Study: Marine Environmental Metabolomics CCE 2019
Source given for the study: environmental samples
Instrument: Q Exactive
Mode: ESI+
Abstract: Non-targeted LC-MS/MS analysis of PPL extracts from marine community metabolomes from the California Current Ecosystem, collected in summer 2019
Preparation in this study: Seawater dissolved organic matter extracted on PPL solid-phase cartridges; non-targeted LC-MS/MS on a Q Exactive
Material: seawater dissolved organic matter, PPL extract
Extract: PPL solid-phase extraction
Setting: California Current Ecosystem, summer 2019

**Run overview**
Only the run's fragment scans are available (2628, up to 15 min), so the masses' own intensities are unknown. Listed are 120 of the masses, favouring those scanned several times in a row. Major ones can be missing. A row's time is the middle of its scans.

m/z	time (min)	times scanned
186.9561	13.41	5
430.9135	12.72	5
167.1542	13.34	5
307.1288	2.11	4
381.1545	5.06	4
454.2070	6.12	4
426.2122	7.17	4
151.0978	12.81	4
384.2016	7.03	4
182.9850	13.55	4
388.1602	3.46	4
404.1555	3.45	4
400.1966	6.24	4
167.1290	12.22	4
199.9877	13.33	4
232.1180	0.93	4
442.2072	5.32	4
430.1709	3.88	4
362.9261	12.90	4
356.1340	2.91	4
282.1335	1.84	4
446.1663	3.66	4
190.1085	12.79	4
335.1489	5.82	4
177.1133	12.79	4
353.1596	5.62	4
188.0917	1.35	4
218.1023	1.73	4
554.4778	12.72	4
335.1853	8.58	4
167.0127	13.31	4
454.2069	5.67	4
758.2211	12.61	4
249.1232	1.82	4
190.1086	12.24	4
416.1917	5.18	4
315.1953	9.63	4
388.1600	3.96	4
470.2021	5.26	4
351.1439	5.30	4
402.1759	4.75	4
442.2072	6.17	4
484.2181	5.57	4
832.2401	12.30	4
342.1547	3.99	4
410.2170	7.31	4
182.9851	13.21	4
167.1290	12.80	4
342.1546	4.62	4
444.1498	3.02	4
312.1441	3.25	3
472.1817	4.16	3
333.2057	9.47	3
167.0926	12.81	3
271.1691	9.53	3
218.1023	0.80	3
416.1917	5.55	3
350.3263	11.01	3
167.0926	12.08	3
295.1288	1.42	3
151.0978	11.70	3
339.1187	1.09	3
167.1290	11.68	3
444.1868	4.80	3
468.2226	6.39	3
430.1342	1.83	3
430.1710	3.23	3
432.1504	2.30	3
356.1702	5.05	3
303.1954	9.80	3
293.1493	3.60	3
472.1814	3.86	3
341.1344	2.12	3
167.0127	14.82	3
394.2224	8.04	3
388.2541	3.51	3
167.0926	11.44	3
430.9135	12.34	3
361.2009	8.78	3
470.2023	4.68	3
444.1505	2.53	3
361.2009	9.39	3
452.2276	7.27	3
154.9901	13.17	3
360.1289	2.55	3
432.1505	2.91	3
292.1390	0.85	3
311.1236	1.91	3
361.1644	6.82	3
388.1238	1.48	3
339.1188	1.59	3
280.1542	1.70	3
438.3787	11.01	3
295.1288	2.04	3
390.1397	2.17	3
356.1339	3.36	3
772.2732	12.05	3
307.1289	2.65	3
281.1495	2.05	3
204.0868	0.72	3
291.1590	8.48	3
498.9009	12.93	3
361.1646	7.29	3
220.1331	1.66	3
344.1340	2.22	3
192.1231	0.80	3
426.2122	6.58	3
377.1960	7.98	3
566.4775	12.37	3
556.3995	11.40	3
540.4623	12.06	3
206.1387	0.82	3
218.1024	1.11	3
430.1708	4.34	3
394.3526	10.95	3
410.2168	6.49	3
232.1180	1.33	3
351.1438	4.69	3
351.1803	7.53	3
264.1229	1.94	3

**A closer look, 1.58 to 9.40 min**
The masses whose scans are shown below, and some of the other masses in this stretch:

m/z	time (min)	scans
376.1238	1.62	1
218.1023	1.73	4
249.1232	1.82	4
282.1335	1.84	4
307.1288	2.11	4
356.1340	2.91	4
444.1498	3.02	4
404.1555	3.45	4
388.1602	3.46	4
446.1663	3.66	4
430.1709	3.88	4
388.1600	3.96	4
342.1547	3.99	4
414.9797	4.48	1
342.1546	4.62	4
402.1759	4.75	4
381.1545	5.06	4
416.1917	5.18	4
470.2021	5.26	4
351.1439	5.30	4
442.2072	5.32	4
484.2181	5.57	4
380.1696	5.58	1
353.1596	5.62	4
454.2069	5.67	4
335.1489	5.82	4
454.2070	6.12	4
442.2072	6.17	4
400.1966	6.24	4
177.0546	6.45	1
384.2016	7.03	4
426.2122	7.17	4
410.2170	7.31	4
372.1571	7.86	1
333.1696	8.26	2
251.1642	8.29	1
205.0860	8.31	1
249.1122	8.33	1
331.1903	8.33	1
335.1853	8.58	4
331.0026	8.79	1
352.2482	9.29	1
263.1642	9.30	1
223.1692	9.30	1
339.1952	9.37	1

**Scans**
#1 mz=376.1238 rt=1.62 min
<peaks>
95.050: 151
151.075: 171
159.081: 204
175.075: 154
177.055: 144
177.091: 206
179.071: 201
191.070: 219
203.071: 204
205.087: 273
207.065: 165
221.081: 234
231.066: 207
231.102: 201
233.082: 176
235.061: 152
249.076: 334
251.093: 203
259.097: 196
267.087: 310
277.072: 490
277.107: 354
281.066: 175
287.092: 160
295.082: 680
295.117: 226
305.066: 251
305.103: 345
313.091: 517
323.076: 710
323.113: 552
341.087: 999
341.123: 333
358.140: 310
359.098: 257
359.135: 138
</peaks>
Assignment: C15H22NO10+; most likely C15H18O10 as [M+NH4]+. No structure assigned.
Peaks:
- 359.098 C15H19O10+ (loss of NH3)
- 341.087 C15H17O9+ (loss of H2O + NH3)
- 323.076 C15H15O8+ (loss of 2 H2O + NH3)
- 305.066 C15H13O7+
- 295.082 C14H15O7+
- 281.066 C13H13O7+
- 277.072 C14H13O6+
- 267.087 C13H15O6+
- 251.093 C13H15O5+
- 249.076 C13H13O5+
- 235.061 C12H11O5+
- 233.082 C13H13O4+
- 231.102 C14H15O3+
- 231.066 C13H11O4+
- 221.081 C12H13O4+
- 207.065 C11H11O4+
- 205.087 C12H13O3+
- 203.071 C12H11O3+
- 191.070 C11H11O3+
- 179.071 C10H11O3+
- 177.091 C11H13O2+
- 177.055 C10H9O3+
- 175.075 C11H11O2+
- 159.081 C11H11O+
- 151.075 C9H11O2+
- 95.050 C6H7O+

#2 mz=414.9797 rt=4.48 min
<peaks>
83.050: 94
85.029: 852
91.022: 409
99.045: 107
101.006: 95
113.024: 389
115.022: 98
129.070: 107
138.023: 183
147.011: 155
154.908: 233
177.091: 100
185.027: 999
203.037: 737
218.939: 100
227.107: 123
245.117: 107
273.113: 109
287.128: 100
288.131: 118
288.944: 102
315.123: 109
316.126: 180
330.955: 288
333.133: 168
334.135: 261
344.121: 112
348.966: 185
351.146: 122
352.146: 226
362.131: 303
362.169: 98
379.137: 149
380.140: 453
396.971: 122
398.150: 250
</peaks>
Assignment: Losses from the precursor: H2O to 396.971. Fragments with one fitting formula: 129.070 C10H9+, 113.024 C5H5O3+, 99.045 C5H7O2+, 85.029 C4H5O2+, 83.050 C5H7O+. Tentative formulas, best first: C17H13Cl2O6S+ 0.15. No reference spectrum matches.

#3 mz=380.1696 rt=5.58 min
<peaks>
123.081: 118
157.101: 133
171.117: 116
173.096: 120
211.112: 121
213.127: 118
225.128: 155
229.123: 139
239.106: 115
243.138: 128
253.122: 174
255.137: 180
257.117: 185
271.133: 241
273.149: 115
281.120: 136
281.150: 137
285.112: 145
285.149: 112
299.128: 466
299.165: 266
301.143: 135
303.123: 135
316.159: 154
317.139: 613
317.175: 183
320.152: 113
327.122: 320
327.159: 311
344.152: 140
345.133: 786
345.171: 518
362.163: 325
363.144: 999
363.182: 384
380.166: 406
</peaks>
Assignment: C19H26NO7+; most likely C19H22O7 as [M+NH4]+. No structure assigned.
Peaks:
- 363.144 C19H23O7+ (loss of NH3)
- 345.133 C19H21O6+ (loss of H2O + NH3)
- 344.152 C19H22NO5+ (loss of 2 H2O)
- 317.139 C18H21O5+ (loss of CH5NO2)
- 303.123 C17H19O5+ (loss of C2H7NO2)
- 301.143 C18H21O4+ (loss of CH5NO3)
- 299.128 C18H19O4+
- 285.149 C18H21O3+ (loss of CH5NO4)
- 285.112 C17H17O4+
- 273.149 C17H21O3+
- 271.133 C17H19O3+
- 257.117 C16H17O3+
- 253.122 C17H17O2+
- 229.123 C15H17O2+
- 225.128 C16H17O+
- 213.127 C15H17O+
- 211.112 C15H15O+
- 173.096 C12H13O+
- 171.117 C13H15+
- 123.081 C8H11O+

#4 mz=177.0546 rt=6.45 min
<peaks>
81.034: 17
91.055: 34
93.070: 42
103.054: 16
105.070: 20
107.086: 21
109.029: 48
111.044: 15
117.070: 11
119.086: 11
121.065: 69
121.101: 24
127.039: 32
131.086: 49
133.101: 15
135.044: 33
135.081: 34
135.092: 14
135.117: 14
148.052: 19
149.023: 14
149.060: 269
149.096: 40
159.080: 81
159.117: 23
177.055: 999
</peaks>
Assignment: The ion is C10H9O3+. A better scan would help confirm this.
Peaks:
- 177.055 C10H9O3+ precursor
- 149.060 C9H9O2+ (loss of CO)
- 149.023 C8H5O3+ (loss of C2H4)
- 135.044 C8H7O2+ (loss of C2H2O)
- 127.039 C6H7O3+ (loss of C4H2)
- 121.065 C8H9O+ (loss of C2O2)
- 111.044 C6H7O2+ (loss of C4H2O)
- 109.029 C6H5O2+ (loss of C4H4O)
- 105.070 C8H9+ (loss of C2O3)
- 103.054 C8H7+ (loss of C2H2O3)
- 93.070 C7H9+ (loss of C3O3)
- 91.055 C7H7+ (loss of C3H2O3)
- 81.034 C5H5O+ (loss of C5H4O2)

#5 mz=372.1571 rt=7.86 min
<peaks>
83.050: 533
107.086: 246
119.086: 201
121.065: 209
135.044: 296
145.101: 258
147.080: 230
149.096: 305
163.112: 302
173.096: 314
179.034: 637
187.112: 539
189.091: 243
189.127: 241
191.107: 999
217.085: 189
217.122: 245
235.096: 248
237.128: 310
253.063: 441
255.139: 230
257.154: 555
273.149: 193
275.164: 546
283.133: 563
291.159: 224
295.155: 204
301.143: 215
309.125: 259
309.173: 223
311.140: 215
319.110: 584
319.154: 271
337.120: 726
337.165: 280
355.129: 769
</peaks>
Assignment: C18H27ClNO5+; most likely C18H23ClO5 as [M+NH4]+. No structure assigned.
Peaks:
- 337.120 C18H22ClO4+ (loss of H2O + NH3)
- 319.110 C18H20ClO3+ (loss of 2 H2O + NH3)
- 295.155 C16H23O5+ (loss of C2H4ClN)
- 275.164 C17H23O3+ (loss of CH4ClNO2)
- 273.149 C17H21O3+
- 257.154 C17H21O2+
- 255.139 C17H19O2+
- 253.063 C13H14ClO3+
- 237.128 C17H17O+
- 191.107 C12H15O2+
- 189.127 C13H17O+
- 189.091 C12H13O2+
- 187.112 C13H15O+
- 179.034 C9H7O4+
- 173.096 C12H13O+
- 163.112 C11H15O+
- 149.096 C10H13O+
- 147.080 C10H11O+
- 135.044 C8H7O2+
- 121.065 C8H9O+
- 119.086 C9H11+
- 107.086 C8H11+
- 83.050 C5H7O+

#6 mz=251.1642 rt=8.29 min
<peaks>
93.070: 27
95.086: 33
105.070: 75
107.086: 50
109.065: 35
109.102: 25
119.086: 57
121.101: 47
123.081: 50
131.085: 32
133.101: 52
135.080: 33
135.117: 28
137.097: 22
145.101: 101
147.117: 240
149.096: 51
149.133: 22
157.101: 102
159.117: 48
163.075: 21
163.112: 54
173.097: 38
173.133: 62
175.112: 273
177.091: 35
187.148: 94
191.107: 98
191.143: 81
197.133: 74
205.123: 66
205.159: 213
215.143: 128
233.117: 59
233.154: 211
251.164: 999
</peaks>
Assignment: C15H23O3+; most likely C15H22O3 as [M+H]+. No structure assigned.
Peaks:
- 251.164 C15H23O3+ precursor
- 233.154 C15H21O2+ (loss of H2O)
- 215.143 C15H19O+ (loss of 2 H2O)
- 205.159 C14H21O+ (loss of CH2O2)
- 205.123 C13H17O2+ (loss of C2H6O)
- 197.133 C15H17+ (loss of 3 H2O)
- 191.143 C13H19O+ (loss of C2H4O2)
- 191.107 C12H15O2+ (loss of C3H8O)
- 187.148 C14H19+ (loss of CH2O2 + H2O)
- 177.091 C11H13O2+ (loss of C4H10O)
- 175.112 C12H15O+ (loss of C3H8O2)
- 173.133 C13H17+ (loss of C2H6O3)
- 173.097 C12H13O+
- 163.112 C11H15O+ (loss of C4H8O2)
- 163.075 C10H11O2+ (loss of C5H12O)
- 149.133 C11H17+
- 149.096 C10H13O+
- 147.117 C11H15+
- 137.097 C9H13O+
- 135.117 C10H15+
- 135.080 C9H11O+
- 131.085 C10H11+
- 123.081 C8H11O+
- 121.101 C9H13+
- 119.086 C9H11+
- 109.102 C8H13+
- 109.065 C7H9O+
- 107.086 C8H11+
- 105.070 C8H9+
- 95.086 C7H11+
- 93.070 C7H9+

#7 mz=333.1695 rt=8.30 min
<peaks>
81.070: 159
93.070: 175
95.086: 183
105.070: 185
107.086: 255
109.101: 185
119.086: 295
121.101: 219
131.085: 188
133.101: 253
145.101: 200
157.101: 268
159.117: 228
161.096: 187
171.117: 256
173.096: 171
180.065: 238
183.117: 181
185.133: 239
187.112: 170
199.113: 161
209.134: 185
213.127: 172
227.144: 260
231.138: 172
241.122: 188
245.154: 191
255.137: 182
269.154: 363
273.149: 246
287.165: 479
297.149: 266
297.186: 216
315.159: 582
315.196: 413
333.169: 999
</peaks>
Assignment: The ion is C19H25O5+.
Peaks:
- 333.169 C19H25O5+ precursor
- 315.159 C19H23O4+ (loss of H2O)
- 297.149 C19H21O3+ (loss of 2 H2O)
- 287.165 C18H23O3+ (loss of CH2O2)
- 273.149 C17H21O3+ (loss of C2H4O2)
- 269.154 C18H21O2+ (loss of CH2O2 + H2O)
- 245.154 C16H21O2+ (loss of C3H4O3)
- 241.122 C16H17O2+ (loss of C3H8O3)
- 227.144 C16H19O+
- 213.127 C15H17O+
- 209.134 C16H17+
- 199.113 C14H15O+
- 187.112 C13H15O+
- 185.133 C14H17+
- 183.117 C14H15+
- 173.096 C12H13O+
- 171.117 C13H15+
- 161.096 C11H13O+
- 131.085 C10H11+
- 121.101 C9H13+
- 119.086 C9H11+
- 109.101 C8H13+
- 107.086 C8H11+
- 105.070 C8H9+
- 95.086 C7H11+
- 93.070 C7H9+
- 81.070 C6H9+

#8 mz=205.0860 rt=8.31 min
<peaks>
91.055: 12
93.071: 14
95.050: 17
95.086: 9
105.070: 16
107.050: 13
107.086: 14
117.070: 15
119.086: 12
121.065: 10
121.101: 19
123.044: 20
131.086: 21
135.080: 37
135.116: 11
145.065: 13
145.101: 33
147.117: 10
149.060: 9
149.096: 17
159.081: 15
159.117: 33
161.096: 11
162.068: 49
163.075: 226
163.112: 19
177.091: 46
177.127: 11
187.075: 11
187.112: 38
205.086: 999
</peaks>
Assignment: The ion is C12H13O3+.
Peaks:
- 205.086 C12H13O3+ precursor
- 187.075 C12H11O2+ (loss of H2O)
- 177.091 C11H13O2+ (loss of CO)
- 163.075 C10H11O2+ (loss of C2H2O)
- 162.068 C10H10O2+•
- 161.096 C11H13O+ (loss of CO2)
- 159.081 C11H11O+ (loss of CH2O2)
- 149.096 C10H13O+ (loss of C2O2)
- 149.060 C9H9O2+ (loss of C3H4O)
- 145.065 C10H9O+ (loss of C2H4O2)
- 135.080 C9H11O+ (loss of C3H2O2)
- 131.086 C10H11+ (loss of C2H2O3)
- 123.044 C7H7O2+ (loss of C5H6O)
- 121.101 C9H13+ (loss of C3O3)
- 121.065 C8H9O+ (loss of C4H4O2)
- 119.086 C9H11+ (loss of C3H2O3)
- 117.070 C9H9+ (loss of C3H4O3)
- 107.086 C8H11+ (loss of C4H2O3)
- 107.050 C7H7O+ (loss of C5H6O2)
- 105.070 C8H9+
- 95.050 C6H7O+
- 93.071 C7H9+
- 91.055 C7H7+

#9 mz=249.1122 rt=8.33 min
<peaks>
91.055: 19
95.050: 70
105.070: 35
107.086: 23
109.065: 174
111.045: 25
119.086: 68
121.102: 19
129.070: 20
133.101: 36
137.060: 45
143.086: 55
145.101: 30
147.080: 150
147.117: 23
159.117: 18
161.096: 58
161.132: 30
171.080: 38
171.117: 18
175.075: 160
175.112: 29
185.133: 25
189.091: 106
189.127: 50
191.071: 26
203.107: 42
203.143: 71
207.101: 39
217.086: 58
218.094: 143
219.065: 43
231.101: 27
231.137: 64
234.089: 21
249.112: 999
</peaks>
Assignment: The ion is C14H17O4+.
Peaks:
- 249.112 C14H17O4+ precursor
- 234.089 C13H14O4+•
- 219.065 C12H11O4+ (loss of C2H6)
- 218.094 C13H14O3+•
- 217.086 C13H13O3+ (loss of CH4O)
- 207.101 C12H15O3+ (loss of C2H2O)
- 203.107 C13H15O2+ (loss of CH2O2)
- 191.071 C11H11O3+ (loss of C3H6O)
- 189.091 C12H13O2+ (loss of C2H4O2)
- 175.112 C12H15O+ (loss of C2H2O3)
- 175.075 C11H11O2+ (loss of C3H6O2)
- 171.117 C13H15+ (loss of CH2O4)
- 171.080 C12H11O+ (loss of C2H6O3)
- 161.132 C12H17+ (loss of C2O4)
- 161.096 C11H13O+ (loss of C3H4O3)
- 147.117 C11H15+
- 147.080 C10H11O+
- 143.086 C11H11+
- 137.060 C8H9O2+
- 129.070 C10H9+
- 121.102 C9H13+
- 119.086 C9H11+
- 111.045 C6H7O2+
- 109.065 C7H9O+
- 107.086 C8H11+
- 105.070 C8H9+
- 95.050 C6H7O+
- 91.055 C7H7+

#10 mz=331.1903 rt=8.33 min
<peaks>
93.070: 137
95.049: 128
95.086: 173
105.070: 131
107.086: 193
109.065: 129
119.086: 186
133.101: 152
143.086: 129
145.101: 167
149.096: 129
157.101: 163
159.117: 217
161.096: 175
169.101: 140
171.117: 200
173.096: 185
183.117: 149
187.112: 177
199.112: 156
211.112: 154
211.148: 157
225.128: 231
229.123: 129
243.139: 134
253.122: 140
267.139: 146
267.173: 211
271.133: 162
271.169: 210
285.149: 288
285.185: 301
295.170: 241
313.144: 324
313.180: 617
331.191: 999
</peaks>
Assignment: The ion is C20H27O4+.
Peaks:
- 331.191 C20H27O4+ precursor
- 313.180 C20H25O3+ (loss of H2O)
- 295.170 C20H23O2+ (loss of 2 H2O)
- 285.185 C19H25O2+ (loss of CH2O2)
- 285.149 C18H21O3+ (loss of C2H6O)
- 271.133 C17H19O3+ (loss of C3H8O)
- 267.139 C18H19O2+
- 243.139 C16H19O2+ (loss of C4H8O2)
- 229.123 C15H17O2+
- 225.128 C16H17O+
- 211.112 C15H15O+
- 199.112 C14H15O+
- 187.112 C13H15O+
- 183.117 C14H15+
- 173.096 C12H13O+
- 171.117 C13H15+
- 169.101 C13H13+
- 161.096 C11H13O+
- 149.096 C10H13O+
- 143.086 C11H11+
- 119.086 C9H11+
- 109.065 C7H9O+
- 107.086 C8H11+
- 105.070 C8H9+
- 95.086 C7H11+
- 95.049 C6H7O+
- 93.070 C7H9+

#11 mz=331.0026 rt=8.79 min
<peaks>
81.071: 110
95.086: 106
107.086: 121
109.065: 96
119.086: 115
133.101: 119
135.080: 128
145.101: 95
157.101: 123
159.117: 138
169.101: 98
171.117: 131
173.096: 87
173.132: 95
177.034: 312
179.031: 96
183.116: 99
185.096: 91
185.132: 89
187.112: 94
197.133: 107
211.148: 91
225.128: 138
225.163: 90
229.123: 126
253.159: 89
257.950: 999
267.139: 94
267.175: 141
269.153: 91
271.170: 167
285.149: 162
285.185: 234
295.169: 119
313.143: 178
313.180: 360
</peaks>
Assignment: Fragments with one fitting formula: 119.086 C9H11+, 109.065 C7H9O+, 107.086 C8H11+, 95.086 C7H11+, 81.071 C6H9+. No formula scored well. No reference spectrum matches.

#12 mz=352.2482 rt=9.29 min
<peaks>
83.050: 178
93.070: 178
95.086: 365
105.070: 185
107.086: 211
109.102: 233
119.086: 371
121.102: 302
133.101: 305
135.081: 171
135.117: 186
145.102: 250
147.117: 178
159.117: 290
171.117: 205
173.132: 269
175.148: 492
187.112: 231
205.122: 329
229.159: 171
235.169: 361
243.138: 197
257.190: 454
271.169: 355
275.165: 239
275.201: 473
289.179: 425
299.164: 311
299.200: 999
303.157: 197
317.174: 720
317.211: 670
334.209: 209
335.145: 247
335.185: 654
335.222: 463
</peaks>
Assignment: C20H34NO4+; most likely C20H30O4 as [M+NH4]+. No structure assigned.
Peaks:
- 335.222 C20H31O4+ (loss of NH3)
- 317.211 C20H29O3+ (loss of H2O + NH3)
- 299.200 C20H27O2+ (loss of 2 H2O + NH3)
- 275.201 C18H27O2+ (loss of C2H7NO2)
- 275.165 C17H23O3+
- 271.169 C18H23O2+
- 235.169 C15H23O2+
- 205.122 C13H17O2+
- 187.112 C13H15O+
- 175.148 C13H19+
- 173.132 C13H17+
- 171.117 C13H15+
- 147.117 C11H15+
- 135.117 C10H15+
- 135.081 C9H11O+
- 121.102 C9H13+
- 119.086 C9H11+
- 109.102 C8H13+
- 107.086 C8H11+
- 105.070 C8H9+
- 95.086 C7H11+
- 93.070 C7H9+
- 83.050 C5H7O+

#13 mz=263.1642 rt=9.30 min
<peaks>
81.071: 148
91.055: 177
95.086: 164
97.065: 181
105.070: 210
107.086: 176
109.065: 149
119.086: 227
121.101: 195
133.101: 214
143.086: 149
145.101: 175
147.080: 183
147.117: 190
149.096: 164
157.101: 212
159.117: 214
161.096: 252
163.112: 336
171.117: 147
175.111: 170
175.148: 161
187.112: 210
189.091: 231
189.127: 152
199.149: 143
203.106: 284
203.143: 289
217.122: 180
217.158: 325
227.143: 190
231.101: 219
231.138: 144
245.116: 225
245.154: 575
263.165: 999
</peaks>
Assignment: The ion is C16H23O3+.
Peaks:
- 263.165 C16H23O3+ precursor
- 245.154 C16H21O2+ (loss of H2O)
- 231.138 C15H19O2+ (loss of CH4O)
- 217.122 C14H17O2+ (loss of C2H6O)
- 203.143 C14H19O+ (loss of C2H4O2)
- 203.106 C13H15O2+ (loss of C3H8O)
- 199.149 C15H19+ (loss of CH2O2 + H2O)
- 189.127 C13H17O+ (loss of C3H6O2)
- 189.091 C12H13O2+ (loss of C4H10O)
- 187.112 C13H15O+ (loss of C3H8O2)
- 175.148 C13H19+ (loss of C3H4O3)
- 175.111 C12H15O+ (loss of C4H8O2)
- 171.117 C13H15+ (loss of C3H8O3)
- 163.112 C11H15O+
- 161.096 C11H13O+
- 149.096 C10H13O+
- 147.117 C11H15+
- 147.080 C10H11O+
- 143.086 C11H11+
- 121.101 C9H13+
- 119.086 C9H11+
- 109.065 C7H9O+
- 107.086 C8H11+
- 105.070 C8H9+
- 97.065 C6H9O+
- 95.086 C7H11+
- 91.055 C7H7+
- 81.071 C6H9+

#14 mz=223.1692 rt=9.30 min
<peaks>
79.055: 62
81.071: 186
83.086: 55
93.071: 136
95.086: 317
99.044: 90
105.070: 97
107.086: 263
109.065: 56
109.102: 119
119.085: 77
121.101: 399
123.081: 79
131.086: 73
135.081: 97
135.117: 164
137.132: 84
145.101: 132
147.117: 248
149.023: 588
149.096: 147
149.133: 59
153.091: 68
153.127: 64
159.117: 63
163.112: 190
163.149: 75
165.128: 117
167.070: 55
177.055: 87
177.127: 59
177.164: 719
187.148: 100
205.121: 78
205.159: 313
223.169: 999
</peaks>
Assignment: The ion is C14H23O2+.
Peaks:
- 223.169 C14H23O2+ precursor
- 205.159 C14H21O+ (loss of H2O)
- 187.148 C14H19+ (loss of 2 H2O)
- 177.164 C13H21+ (loss of CH2O2)
- 177.127 C12H17O+ (loss of C2H6O)
- 165.128 C11H17O+ (loss of C3H6O)
- 163.149 C12H19+ (loss of C2H4O2)
- 163.112 C11H15O+ (loss of C3H8O)
- 153.127 C10H17O+ (loss of C4H6O)
- 153.091 C9H13O2+ (loss of C5H10)
- 149.133 C11H17+ (loss of C3H6O2)
- 149.096 C10H13O+ (loss of C4H10O)
- 147.117 C11H15+ (loss of C3H8O2)
- 137.132 C10H17+ (loss of C4H6O2)
- 135.117 C10H15+ (loss of C4H8O2)
- 135.081 C9H11O+ (loss of C5H12O)
- 123.081 C8H11O+
- 121.101 C9H13+
- 119.085 C9H11+
- 109.102 C8H13+
- 109.065 C7H9O+
- 107.086 C8H11+
- 105.070 C8H9+
- 99.044 C5H7O2+
- 95.086 C7H11+
- 93.071 C7H9+
- 83.086 C6H11+
- 81.071 C6H9+
- 79.055 C6H7+

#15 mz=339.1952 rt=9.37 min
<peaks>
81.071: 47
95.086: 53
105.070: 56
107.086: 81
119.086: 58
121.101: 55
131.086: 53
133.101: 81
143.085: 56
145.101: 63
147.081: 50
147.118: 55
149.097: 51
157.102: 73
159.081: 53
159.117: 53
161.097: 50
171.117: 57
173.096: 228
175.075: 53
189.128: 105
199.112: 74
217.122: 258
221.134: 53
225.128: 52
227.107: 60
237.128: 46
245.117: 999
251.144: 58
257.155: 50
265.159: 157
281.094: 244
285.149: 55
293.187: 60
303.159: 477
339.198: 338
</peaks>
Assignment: The ion is C22H27O3+.
Peaks:
- 339.198 C22H27O3+ precursor
- 285.149 C18H21O3+ (loss of C4H6)
- 265.159 C19H21O+ (loss of C3H6O2)
- 257.155 C17H21O2+ (loss of C5H6O)
- 251.144 C18H19O+ (loss of C4H8O2)
- 245.117 C15H17O3+ (loss of C7H10)
- 237.128 C17H17O+
- 227.107 C15H15O2+
- 225.128 C16H17O+
- 221.134 C17H17+
- 217.122 C14H17O2+
- 199.112 C14H15O+
- 189.128 C13H17O+
- 175.075 C11H11O2+
- 173.096 C12H13O+
- 171.117 C13H15+
- 161.097 C11H13O+
- 159.081 C11H11O+
- 149.097 C10H13O+
- 147.118 C11H15+
- 147.081 C10H11O+
- 143.085 C11H11+
- 131.086 C10H11+
- 121.101 C9H13+
- 119.086 C9H11+
- 107.086 C8H11+
- 105.070 C8H9+
- 95.086 C7H11+
- 81.071 C6H9+

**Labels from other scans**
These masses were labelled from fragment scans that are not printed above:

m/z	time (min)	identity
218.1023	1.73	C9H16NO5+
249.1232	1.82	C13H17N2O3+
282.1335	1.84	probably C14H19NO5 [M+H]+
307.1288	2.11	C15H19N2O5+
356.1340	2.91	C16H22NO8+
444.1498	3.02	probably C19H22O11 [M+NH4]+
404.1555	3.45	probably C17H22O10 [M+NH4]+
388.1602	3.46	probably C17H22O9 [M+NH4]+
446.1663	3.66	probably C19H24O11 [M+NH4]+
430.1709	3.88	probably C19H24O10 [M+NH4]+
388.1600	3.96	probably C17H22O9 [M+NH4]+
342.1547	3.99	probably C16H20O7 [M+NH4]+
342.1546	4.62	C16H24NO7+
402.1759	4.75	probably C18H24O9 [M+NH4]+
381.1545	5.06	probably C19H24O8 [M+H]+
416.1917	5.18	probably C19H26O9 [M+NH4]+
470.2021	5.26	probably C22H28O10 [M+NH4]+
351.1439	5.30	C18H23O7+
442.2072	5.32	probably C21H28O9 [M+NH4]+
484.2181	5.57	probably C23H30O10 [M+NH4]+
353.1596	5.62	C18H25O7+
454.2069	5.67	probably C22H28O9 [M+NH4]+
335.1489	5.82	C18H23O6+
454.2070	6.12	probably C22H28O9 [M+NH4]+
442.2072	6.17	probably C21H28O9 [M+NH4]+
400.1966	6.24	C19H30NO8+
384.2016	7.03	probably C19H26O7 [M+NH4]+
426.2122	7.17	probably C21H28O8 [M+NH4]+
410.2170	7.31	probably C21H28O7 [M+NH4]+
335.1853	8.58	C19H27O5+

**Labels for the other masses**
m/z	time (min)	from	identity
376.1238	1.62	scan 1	probably C15H18O10 [M+NH4]+
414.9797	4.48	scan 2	not assigned
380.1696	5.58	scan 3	probably C19H22O7 [M+NH4]+
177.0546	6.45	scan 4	probably C10H9O3+
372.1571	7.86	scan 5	probably C18H23ClO5 [M+NH4]+
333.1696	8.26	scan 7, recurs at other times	C19H25O5+ (perhaps background, or a peak's tail)
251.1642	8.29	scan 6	probably C15H22O3 [M+H]+
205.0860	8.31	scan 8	C12H13O3+
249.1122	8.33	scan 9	C14H17O4+
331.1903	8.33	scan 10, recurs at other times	C20H27O4+ (perhaps background, or a peak's tail)
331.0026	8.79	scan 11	not assigned
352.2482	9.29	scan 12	probably C20H30O4 [M+NH4]+
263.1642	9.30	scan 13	C16H23O3+
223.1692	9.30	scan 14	C14H23O2+
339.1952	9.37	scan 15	C22H27O3+